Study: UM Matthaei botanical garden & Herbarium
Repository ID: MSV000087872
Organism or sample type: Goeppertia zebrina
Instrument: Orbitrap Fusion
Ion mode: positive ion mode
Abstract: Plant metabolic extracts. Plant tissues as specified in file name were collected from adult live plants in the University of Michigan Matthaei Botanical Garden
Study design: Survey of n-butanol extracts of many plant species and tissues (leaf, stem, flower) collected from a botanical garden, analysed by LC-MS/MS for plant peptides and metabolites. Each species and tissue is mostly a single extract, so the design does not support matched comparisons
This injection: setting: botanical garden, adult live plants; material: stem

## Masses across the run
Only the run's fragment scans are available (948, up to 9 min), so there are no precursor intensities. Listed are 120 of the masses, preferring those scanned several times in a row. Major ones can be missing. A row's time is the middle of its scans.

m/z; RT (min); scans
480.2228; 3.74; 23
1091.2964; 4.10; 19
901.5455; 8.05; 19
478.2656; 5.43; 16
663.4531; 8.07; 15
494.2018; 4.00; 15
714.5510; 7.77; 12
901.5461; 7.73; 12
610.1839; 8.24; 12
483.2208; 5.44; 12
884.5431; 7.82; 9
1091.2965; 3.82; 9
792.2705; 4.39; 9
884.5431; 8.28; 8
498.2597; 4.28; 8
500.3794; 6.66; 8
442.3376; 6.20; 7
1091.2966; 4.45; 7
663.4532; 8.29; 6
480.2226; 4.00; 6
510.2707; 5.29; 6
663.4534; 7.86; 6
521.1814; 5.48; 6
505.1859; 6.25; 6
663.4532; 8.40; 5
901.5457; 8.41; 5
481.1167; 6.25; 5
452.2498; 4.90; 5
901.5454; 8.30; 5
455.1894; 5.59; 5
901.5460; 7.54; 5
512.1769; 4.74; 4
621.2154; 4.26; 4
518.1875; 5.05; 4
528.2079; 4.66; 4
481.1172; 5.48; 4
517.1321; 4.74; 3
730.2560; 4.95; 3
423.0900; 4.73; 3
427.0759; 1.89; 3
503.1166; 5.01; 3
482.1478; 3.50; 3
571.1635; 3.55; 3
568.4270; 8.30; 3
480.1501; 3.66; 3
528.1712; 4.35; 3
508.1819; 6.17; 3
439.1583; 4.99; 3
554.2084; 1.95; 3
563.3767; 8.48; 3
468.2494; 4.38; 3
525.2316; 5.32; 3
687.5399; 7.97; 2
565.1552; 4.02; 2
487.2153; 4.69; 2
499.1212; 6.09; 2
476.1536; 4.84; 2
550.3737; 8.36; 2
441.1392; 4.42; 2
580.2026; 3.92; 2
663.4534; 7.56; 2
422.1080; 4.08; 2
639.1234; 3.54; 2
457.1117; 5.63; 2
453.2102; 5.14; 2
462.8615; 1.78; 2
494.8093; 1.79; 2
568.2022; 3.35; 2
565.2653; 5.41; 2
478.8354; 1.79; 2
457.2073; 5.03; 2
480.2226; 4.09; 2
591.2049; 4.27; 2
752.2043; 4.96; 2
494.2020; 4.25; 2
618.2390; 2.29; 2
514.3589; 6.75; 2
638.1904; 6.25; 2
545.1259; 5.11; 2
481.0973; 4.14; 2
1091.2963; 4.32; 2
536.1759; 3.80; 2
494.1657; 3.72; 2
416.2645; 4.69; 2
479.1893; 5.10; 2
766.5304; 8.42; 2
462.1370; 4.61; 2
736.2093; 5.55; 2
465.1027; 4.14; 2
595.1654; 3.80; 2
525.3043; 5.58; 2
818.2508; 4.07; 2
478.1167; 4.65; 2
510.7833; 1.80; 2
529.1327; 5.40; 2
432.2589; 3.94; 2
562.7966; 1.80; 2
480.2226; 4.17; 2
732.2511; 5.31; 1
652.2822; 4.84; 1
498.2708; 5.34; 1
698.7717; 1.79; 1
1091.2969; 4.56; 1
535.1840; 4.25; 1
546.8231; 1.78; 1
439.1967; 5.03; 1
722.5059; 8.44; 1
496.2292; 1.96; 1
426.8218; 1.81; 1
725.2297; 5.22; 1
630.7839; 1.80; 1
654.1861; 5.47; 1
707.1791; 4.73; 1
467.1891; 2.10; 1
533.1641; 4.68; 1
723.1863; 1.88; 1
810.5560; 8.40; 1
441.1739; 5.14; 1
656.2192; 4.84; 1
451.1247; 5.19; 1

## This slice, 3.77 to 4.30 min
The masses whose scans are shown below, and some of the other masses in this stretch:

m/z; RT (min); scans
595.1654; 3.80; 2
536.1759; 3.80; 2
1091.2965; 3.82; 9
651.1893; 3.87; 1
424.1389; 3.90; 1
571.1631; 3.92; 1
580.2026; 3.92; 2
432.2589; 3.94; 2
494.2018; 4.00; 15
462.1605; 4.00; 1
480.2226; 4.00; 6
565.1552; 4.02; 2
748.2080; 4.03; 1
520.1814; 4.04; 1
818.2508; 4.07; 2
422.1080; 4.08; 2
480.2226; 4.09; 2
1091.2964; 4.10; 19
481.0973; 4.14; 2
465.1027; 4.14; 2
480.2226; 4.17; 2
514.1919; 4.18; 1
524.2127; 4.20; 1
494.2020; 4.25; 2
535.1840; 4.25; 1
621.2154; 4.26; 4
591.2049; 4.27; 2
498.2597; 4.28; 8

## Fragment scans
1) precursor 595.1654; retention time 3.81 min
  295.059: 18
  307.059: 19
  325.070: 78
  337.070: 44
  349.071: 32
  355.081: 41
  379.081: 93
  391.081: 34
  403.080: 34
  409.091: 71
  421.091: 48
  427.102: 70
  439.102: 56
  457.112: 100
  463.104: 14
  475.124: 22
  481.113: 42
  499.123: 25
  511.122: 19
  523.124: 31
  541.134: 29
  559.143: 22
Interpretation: Level 2: Vicenin 2 | C27H30O15 | [M+H]+ | O=c1cc(-c2ccc(O)cc2)oc2c(C3OC(CO)C(O)C(O)C3O)c(O)c(C3OC(CO)C(O)C(O)C3O)c(O)c12. Compound class: Flavonoids.
Annotated peaks:
- 307.059 C18H11O5+
- 325.070 C18H13O6+
- 337.070 C19H13O6+
- 355.081 C19H15O7+
- 427.102 C22H19O9+
- 457.112 C23H21O10+
- 463.104 C25H19O9+
- 481.113 C25H21O10+
- 499.123 C25H23O11+
- 511.122 C26H23O11+
- 523.124 C27H23O11+
- 541.134 C27H25O12+ (loss of 3 H2O)
- 559.143 C27H27O13+ (loss of 2 H2O)

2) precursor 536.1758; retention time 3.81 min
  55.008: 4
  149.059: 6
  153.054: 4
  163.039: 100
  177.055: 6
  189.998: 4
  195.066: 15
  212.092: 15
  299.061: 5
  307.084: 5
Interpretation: Composition C25H30NO12+; not identified further. Confidence 0.98.
Annotated peaks:
- 149.059 C9H9O2+
- 153.054 C8H9O3+
- 163.039 C9H7O3+
- 177.055 C10H9O3+
- 189.998 C5H4NO7+
- 195.066 C10H11O4+
- 212.092 C10H14NO4+
- 299.061 C9H15O11+

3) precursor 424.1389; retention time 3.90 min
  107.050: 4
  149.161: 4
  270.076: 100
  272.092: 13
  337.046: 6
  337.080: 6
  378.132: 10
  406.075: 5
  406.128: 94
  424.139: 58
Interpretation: C23H22NO7+; most likely C23H21NO7 as [M+H]+. No structure assigned. Confidence 0.84.
Annotated peaks:
- 107.050 C7H7O+
- 270.076 C15H12NO4+
- 272.092 C15H14NO4+
- 378.132 C22H20NO5+ (loss of CH2O2)
- 406.128 C23H20NO6+ (loss of H2O)
- 424.139 C23H22NO7+ precursor

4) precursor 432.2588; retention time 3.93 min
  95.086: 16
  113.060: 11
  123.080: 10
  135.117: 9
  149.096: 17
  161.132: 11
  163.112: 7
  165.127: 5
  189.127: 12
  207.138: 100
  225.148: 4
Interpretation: C21H38NO8+; most likely C21H34O8 as [M+NH4]+. No structure assigned. Confidence 0.95.
Annotated peaks:
- 95.086 C7H11+
- 113.060 C6H9O2+
- 123.080 C8H11O+
- 135.117 C10H15+
- 149.096 C10H13O+
- 161.132 C12H17+
- 163.112 C11H15O+
- 165.127 C11H17O+
- 189.127 C13H17O+
- 207.138 C13H19O2+
- 225.148 C13H21O3+

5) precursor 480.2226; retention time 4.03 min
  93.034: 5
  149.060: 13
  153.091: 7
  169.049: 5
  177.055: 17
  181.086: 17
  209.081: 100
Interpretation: C24H34NO9+; most likely C24H30O9 as [M+NH4]+. No structure assigned. Confidence 0.96.
Annotated peaks:
- 93.034 C6H5O+
- 149.060 C9H9O2+
- 153.091 C9H13O2+
- 169.049 C8H9O4+
- 177.055 C10H9O3+
- 181.086 C10H13O3+
- 209.081 C11H13O4+

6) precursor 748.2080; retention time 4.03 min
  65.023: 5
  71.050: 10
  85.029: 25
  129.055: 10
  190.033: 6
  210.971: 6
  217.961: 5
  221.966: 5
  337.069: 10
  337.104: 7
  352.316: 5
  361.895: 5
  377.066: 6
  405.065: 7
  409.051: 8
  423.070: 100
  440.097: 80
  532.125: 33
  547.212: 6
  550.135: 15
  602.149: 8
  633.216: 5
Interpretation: Best ion formula, uncertain: C34H38NO18+. Confidence 0.84.
Annotated peaks:
- 65.023 CH5O3+
- 71.050 C4H7O+
- 85.029 C4H5O2+
- 129.055 C6H9O3+
- 377.066 C21H13O7+
- 405.065 C15H17O13+
- 423.070 C22H15O9+
- 440.097 C22H18NO9+
- 532.125 C18H28O18+•
- 550.135 C28H24NO11+
- 602.149 C28H28NO14+
- 633.216 C31H37O14+

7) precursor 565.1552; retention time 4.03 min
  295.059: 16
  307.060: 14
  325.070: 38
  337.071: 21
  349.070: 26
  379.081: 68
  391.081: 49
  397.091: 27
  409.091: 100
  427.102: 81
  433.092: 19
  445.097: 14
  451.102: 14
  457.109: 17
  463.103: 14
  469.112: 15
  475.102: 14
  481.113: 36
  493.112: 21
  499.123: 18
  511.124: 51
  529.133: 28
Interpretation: [M+H]+, C26H28O14, O=c1cc(-c2ccc(O)cc2)oc2c(C3OC(CO)C(O)C(O)C3O)c(O)c(C3OCC(O)C(O)C3O)c(O)c12, Isoschaftoside [level 2] Alternative with the same formula: Schaftoside (O=c1cc(-c2ccc(O)cc2)oc2c(C3OCC(O)C(O)C3O)c(O)c(C3OC(CO)C(O)C(O)C3O)c(O)c12). Belongs to Phenylpropanoids and polyketides > Flavonoids.
Annotated peaks:
- 295.059 C17H11O5+
- 307.060 C18H11O5+
- 325.070 C18H13O6+
- 337.071 C19H13O6+
- 397.091 C21H17O8+
- 427.102 C22H19O9+
- 433.092 C24H17O8+
- 445.097 C18H21O13+
- 451.102 C24H19O9+
- 463.103 C25H19O9+
- 469.112 C24H21O10+
- 475.102 C26H19O9+
- 481.113 C25H21O10+
- 493.112 C26H21O10+
- 499.123 C25H23O11+
- 511.124 C26H23O11+ (loss of 3 H2O)
- 529.133 C26H25O12+ (loss of 2 H2O)

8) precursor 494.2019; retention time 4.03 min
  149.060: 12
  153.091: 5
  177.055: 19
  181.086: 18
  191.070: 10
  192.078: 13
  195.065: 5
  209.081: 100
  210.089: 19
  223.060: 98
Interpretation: C24H32NO10+; most likely C24H28O10 as [M+NH4]+. No structure assigned. Confidence 0.99.
Annotated peaks:
- 149.060 C9H9O2+
- 153.091 C9H13O2+
- 177.055 C10H9O3+
- 181.086 C10H13O3+
- 191.070 C11H11O3+
- 192.078 C11H12O3+•
- 195.065 C10H11O4+
- 209.081 C11H13O4+
- 210.089 C11H14O4+•
- 223.060 C11H11O5+
Ranked candidates for C24H28O10 [M+NH4]+:
- 8% COc1cc(C(=O)C(COC(C)=O)Oc2c(OC)cc(C)cc2OC)cc(OC)c1OC(C)=O
- 4% COc1cc(C(OC(C)=O)C(C)Oc2c(OC)cc(C=CC(=O)O)cc2OC)cc(OC)c1O (in silico)
- 88% none of these

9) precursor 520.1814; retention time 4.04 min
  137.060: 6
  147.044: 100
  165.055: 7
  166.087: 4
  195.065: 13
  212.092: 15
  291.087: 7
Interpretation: C25H30NO11+; most likely C25H29NO11 as [M+H]+. No structure assigned. Confidence 0.98.
Annotated peaks:
- 137.060 C8H9O2+
- 147.044 C9H7O2+
- 165.055 C9H9O3+
- 166.087 C9H12NO2+
- 195.065 C10H11O4+
- 212.092 C10H14NO4+
- 291.087 C15H15O6+

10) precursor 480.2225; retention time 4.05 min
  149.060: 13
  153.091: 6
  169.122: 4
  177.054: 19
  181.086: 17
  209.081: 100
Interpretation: C24H34NO9+; most likely C24H30O9 as [M+NH4]+. No structure assigned. Confidence 0.95.
Annotated peaks:
- 149.060 C9H9O2+
- 153.091 C9H13O2+
- 169.122 C10H17O2+
- 177.054 C10H9O3+
- 181.086 C10H13O3+
- 209.081 C11H13O4+

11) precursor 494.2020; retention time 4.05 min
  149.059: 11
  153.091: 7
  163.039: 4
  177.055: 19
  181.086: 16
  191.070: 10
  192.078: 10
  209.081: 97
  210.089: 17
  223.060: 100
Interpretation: C24H32NO10+; most likely C24H28O10 as [M+NH4]+. No structure assigned. Confidence 0.99.
Annotated peaks:
- 149.059 C9H9O2+
- 153.091 C9H13O2+
- 163.039 C9H7O3+
- 177.055 C10H9O3+
- 181.086 C10H13O3+
- 191.070 C11H11O3+
- 192.078 C11H12O3+•
- 209.081 C11H13O4+
- 210.089 C11H14O4+•
- 223.060 C11H11O5+
Ranked candidates for C24H28O10 [M+NH4]+:
- 8% COc1cc(C(=O)C(COC(C)=O)Oc2c(OC)cc(C)cc2OC)cc(OC)c1OC(C)=O
- 4% COc1cc(C(OC(C)=O)C(C)Oc2c(OC)cc(C=CC(=O)O)cc2OC)cc(OC)c1O (in silico)
- 88% none of these

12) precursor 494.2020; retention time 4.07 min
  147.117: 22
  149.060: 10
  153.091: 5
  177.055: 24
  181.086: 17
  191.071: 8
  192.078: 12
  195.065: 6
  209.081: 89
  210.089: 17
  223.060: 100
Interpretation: C24H32NO10+; most likely C24H28O10 as [M+NH4]+. No structure assigned. Confidence 0.99.
Annotated peaks:
- 147.117 C11H15+
- 149.060 C9H9O2+
- 153.091 C9H13O2+
- 177.055 C10H9O3+
- 181.086 C10H13O3+
- 191.071 C11H11O3+
- 192.078 C11H12O3+•
- 195.065 C10H11O4+
- 209.081 C11H13O4+
- 210.089 C11H14O4+•
- 223.060 C11H11O5+
Ranked candidates for C24H28O10 [M+NH4]+:
- 8% COc1cc(C(=O)C(COC(C)=O)Oc2c(OC)cc(C)cc2OC)cc(OC)c1OC(C)=O
- 4% COc1cc(C(OC(C)=O)C(C)Oc2c(OC)cc(C=CC(=O)O)cc2OC)cc(OC)c1O (in silico)
- 88% none of these

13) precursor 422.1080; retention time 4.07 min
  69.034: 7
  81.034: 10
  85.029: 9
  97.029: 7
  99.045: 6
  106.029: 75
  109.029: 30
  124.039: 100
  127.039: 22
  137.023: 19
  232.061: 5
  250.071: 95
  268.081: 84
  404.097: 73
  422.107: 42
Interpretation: Composition C19H20NO10+; not identified further. Confidence 1.00.
Annotated peaks:
- 69.034 C4H5O+
- 81.034 C5H5O+
- 85.029 C4H5O2+
- 97.029 C5H5O2+
- 99.045 C5H7O2+
- 106.029 C6H4NO+
- 109.029 C6H5O2+
- 124.039 C6H6NO2+
- 127.039 C6H7O3+
- 137.023 C7H5O3+
- 232.061 C12H10NO4+
- 250.071 C12H12NO5+
- 268.081 C12H14NO6+
- 404.097 C19H18NO9+ (loss of H2O)
- 422.107 C19H20NO10+ precursor

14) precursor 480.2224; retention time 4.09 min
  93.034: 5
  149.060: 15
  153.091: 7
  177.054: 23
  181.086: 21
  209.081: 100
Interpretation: C24H34NO9+; most likely C24H30O9 as [M+NH4]+. No structure assigned. Confidence 0.97.
Annotated peaks:
- 93.034 C6H5O+
- 149.060 C9H9O2+
- 153.091 C9H13O2+
- 177.054 C10H9O3+
- 181.086 C10H13O3+
- 209.081 C11H13O4+

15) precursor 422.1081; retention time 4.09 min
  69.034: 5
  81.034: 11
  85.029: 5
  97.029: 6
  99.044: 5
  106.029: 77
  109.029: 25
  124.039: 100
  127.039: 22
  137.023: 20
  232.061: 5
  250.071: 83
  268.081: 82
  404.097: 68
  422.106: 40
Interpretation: Composition C19H20NO10+; not identified further. Confidence 1.00.
Annotated peaks:
- 69.034 C4H5O+
- 81.034 C5H5O+
- 85.029 C4H5O2+
- 97.029 C5H5O2+
- 99.044 C5H7O2+
- 106.029 C6H4NO+
- 109.029 C6H5O2+
- 124.039 C6H6NO2+
- 127.039 C6H7O3+
- 137.023 C7H5O3+
- 232.061 C12H10NO4+
- 250.071 C12H12NO5+
- 268.081 C12H14NO6+
- 404.097 C19H18NO9+ (loss of H2O)
- 422.106 C19H20NO10+ precursor

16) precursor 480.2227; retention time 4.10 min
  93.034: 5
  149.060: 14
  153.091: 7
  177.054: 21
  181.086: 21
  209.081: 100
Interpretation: C24H34NO9+; most likely C24H30O9 as [M+NH4]+. No structure assigned. Confidence 0.97.
Annotated peaks:
- 93.034 C6H5O+
- 149.060 C9H9O2+
- 153.091 C9H13O2+
- 177.054 C10H9O3+
- 181.086 C10H13O3+
- 209.081 C11H13O4+

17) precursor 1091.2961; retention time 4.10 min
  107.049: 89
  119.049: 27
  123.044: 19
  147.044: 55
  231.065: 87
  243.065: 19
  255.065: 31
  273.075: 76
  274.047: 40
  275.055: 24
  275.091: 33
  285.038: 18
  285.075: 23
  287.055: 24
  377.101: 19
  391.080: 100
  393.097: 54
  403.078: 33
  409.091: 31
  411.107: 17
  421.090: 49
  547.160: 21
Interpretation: Small ions: 123.044 C7H7O2+, 107.049 C7H7O+. Formula: undetermined. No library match.

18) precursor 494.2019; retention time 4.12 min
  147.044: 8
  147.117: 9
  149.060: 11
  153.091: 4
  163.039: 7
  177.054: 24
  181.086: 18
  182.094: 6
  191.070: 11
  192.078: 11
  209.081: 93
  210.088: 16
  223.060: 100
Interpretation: C24H32NO10+; most likely C24H28O10 as [M+NH4]+. No structure assigned. Confidence 0.97.
Annotated peaks:
- 147.044 C9H7O2+
- 147.117 C11H15+
- 149.060 C9H9O2+
- 153.091 C9H13O2+
- 163.039 C9H7O3+
- 177.054 C10H9O3+
- 181.086 C10H13O3+
- 191.070 C11H11O3+
- 192.078 C11H12O3+•
- 209.081 C11H13O4+
- 210.088 C11H14O4+•
- 223.060 C11H11O5+
Ranked candidates for C24H28O10 [M+NH4]+:
- 8% COc1cc(C(=O)C(COC(C)=O)Oc2c(OC)cc(C)cc2OC)cc(OC)c1OC(C)=O
- 4% COc1cc(C(OC(C)=O)C(C)Oc2c(OC)cc(C=CC(=O)O)cc2OC)cc(OC)c1O (in silico)
- 88% none of these

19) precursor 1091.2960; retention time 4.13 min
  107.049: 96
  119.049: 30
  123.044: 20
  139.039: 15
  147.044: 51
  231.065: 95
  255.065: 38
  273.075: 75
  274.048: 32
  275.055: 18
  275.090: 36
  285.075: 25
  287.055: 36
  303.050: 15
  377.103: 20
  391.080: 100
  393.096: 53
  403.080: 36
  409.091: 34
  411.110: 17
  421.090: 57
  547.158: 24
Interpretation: Small ions: 123.044 C7H7O2+, 107.049 C7H7O+. Formula: undetermined. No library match.

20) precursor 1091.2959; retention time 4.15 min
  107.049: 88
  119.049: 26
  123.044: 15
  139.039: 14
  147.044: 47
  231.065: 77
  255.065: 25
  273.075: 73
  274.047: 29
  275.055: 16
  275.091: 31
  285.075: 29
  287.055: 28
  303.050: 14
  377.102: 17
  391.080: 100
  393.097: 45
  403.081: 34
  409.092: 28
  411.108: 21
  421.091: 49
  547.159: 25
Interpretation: Small ions: 139.039 C7H7O3+, 107.049 C7H7O+. Formula: undetermined. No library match.

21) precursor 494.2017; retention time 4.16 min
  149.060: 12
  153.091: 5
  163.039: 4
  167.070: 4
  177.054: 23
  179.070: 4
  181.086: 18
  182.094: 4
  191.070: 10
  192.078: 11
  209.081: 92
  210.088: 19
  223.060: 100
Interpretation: C24H32NO10+; most likely C24H28O10 as [M+NH4]+. No structure assigned. Confidence 0.99.
Annotated peaks:
- 149.060 C9H9O2+
- 153.091 C9H13O2+
- 163.039 C9H7O3+
- 167.070 C9H11O3+
- 177.054 C10H9O3+
- 179.070 C10H11O3+
- 181.086 C10H13O3+
- 191.070 C11H11O3+
- 192.078 C11H12O3+•
- 209.081 C11H13O4+
- 210.088 C11H14O4+•
- 223.060 C11H11O5+
Ranked candidates for C24H28O10 [M+NH4]+:
- 8% COc1cc(C(=O)C(COC(C)=O)Oc2c(OC)cc(C)cc2OC)cc(OC)c1OC(C)=O
- 4% COc1cc(C(OC(C)=O)C(C)Oc2c(OC)cc(C=CC(=O)O)cc2OC)cc(OC)c1O (in silico)
- 88% none of these

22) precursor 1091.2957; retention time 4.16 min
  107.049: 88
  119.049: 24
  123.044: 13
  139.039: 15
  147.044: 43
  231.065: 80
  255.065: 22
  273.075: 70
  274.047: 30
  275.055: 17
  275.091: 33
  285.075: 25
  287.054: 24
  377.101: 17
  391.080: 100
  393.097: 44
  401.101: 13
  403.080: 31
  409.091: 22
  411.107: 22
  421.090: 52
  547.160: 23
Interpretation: Small ions: 139.039 C7H7O3+, 123.044 C7H7O2+, 107.049 C7H7O+. Formula: undetermined. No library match.

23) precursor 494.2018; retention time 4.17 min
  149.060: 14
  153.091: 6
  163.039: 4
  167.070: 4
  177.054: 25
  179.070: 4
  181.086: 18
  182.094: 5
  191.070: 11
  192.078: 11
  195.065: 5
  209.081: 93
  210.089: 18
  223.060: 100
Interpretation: C24H32NO10+; most likely C24H28O10 as [M+NH4]+. No structure assigned. Confidence 0.99.
Annotated peaks:
- 149.060 C9H9O2+
- 153.091 C9H13O2+
- 163.039 C9H7O3+
- 167.070 C9H11O3+
- 177.054 C10H9O3+
- 179.070 C10H11O3+
- 181.086 C10H13O3+
- 191.070 C11H11O3+
- 192.078 C11H12O3+•
- 195.065 C10H11O4+
- 209.081 C11H13O4+
- 210.089 C11H14O4+•
- 223.060 C11H11O5+
Ranked candidates for C24H28O10 [M+NH4]+:
- 8% COc1cc(C(=O)C(COC(C)=O)Oc2c(OC)cc(C)cc2OC)cc(OC)c1OC(C)=O
- 4% COc1cc(C(OC(C)=O)C(C)Oc2c(OC)cc(C=CC(=O)O)cc2OC)cc(OC)c1O (in silico)
- 88% none of these

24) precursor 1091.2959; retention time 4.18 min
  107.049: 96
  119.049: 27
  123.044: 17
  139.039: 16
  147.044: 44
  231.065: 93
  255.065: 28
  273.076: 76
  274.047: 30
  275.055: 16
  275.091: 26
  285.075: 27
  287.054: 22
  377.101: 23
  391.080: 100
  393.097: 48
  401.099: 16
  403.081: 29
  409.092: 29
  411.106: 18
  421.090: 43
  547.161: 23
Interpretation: Small ions: 139.039 C7H7O3+, 107.049 C7H7O+. Formula: undetermined. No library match.

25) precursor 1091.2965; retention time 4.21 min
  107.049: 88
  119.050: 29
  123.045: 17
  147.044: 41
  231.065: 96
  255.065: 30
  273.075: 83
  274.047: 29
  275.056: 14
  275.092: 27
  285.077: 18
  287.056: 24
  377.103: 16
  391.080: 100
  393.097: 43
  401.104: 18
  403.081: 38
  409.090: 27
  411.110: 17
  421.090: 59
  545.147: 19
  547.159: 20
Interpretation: Small ions: 123.045 C7H7O2+, 107.049 C7H7O+. Formula: undetermined. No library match.

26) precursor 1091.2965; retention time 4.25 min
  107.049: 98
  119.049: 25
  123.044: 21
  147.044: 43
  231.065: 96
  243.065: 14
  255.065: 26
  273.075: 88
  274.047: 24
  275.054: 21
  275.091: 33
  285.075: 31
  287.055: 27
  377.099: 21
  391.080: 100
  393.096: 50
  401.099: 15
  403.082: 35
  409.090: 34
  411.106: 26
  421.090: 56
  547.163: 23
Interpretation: Small ions: 123.044 C7H7O2+, 107.049 C7H7O+. Formula: undetermined. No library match.

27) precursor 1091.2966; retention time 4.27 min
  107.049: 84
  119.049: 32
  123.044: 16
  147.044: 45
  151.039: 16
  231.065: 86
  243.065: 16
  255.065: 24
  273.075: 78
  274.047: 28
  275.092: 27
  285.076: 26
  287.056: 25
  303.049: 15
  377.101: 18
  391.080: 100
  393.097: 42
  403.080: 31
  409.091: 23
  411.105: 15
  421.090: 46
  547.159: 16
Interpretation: Small ions: 107.049 C7H7O+. Formula: undetermined. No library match.

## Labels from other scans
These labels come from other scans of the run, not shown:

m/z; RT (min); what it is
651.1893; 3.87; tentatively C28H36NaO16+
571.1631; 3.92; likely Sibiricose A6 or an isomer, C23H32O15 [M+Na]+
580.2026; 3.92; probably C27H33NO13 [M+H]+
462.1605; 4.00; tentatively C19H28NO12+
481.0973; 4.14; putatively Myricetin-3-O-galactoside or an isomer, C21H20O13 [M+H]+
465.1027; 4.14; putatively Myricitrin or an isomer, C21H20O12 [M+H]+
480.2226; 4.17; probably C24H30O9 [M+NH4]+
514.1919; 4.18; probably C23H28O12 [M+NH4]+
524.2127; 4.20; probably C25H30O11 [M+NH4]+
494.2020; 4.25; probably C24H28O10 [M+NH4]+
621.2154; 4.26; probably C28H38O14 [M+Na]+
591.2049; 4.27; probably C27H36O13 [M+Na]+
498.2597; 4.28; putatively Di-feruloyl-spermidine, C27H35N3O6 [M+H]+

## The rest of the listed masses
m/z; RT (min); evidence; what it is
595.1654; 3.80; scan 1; putatively Vicenin 2, C27H30O15 [M+H]+
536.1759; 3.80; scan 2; C25H30NO12+
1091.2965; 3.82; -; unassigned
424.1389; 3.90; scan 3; probably C23H21NO7 [M+H]+
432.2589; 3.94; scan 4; probably C21H34O8 [M+NH4]+
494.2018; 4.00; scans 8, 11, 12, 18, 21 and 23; probably C24H28O10 [M+NH4]+
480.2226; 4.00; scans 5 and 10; probably C24H30O9 [M+NH4]+
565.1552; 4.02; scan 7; putatively Isoschaftoside or an isomer, C26H28O14 [M+H]+
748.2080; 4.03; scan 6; tentatively C34H38NO18+
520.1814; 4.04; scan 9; probably C25H29NO11 [M+H]+
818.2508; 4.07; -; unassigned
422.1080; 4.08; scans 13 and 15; C19H20NO10+
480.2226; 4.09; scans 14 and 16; probably C24H30O9 [M+NH4]+
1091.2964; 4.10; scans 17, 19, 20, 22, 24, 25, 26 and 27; unassigned
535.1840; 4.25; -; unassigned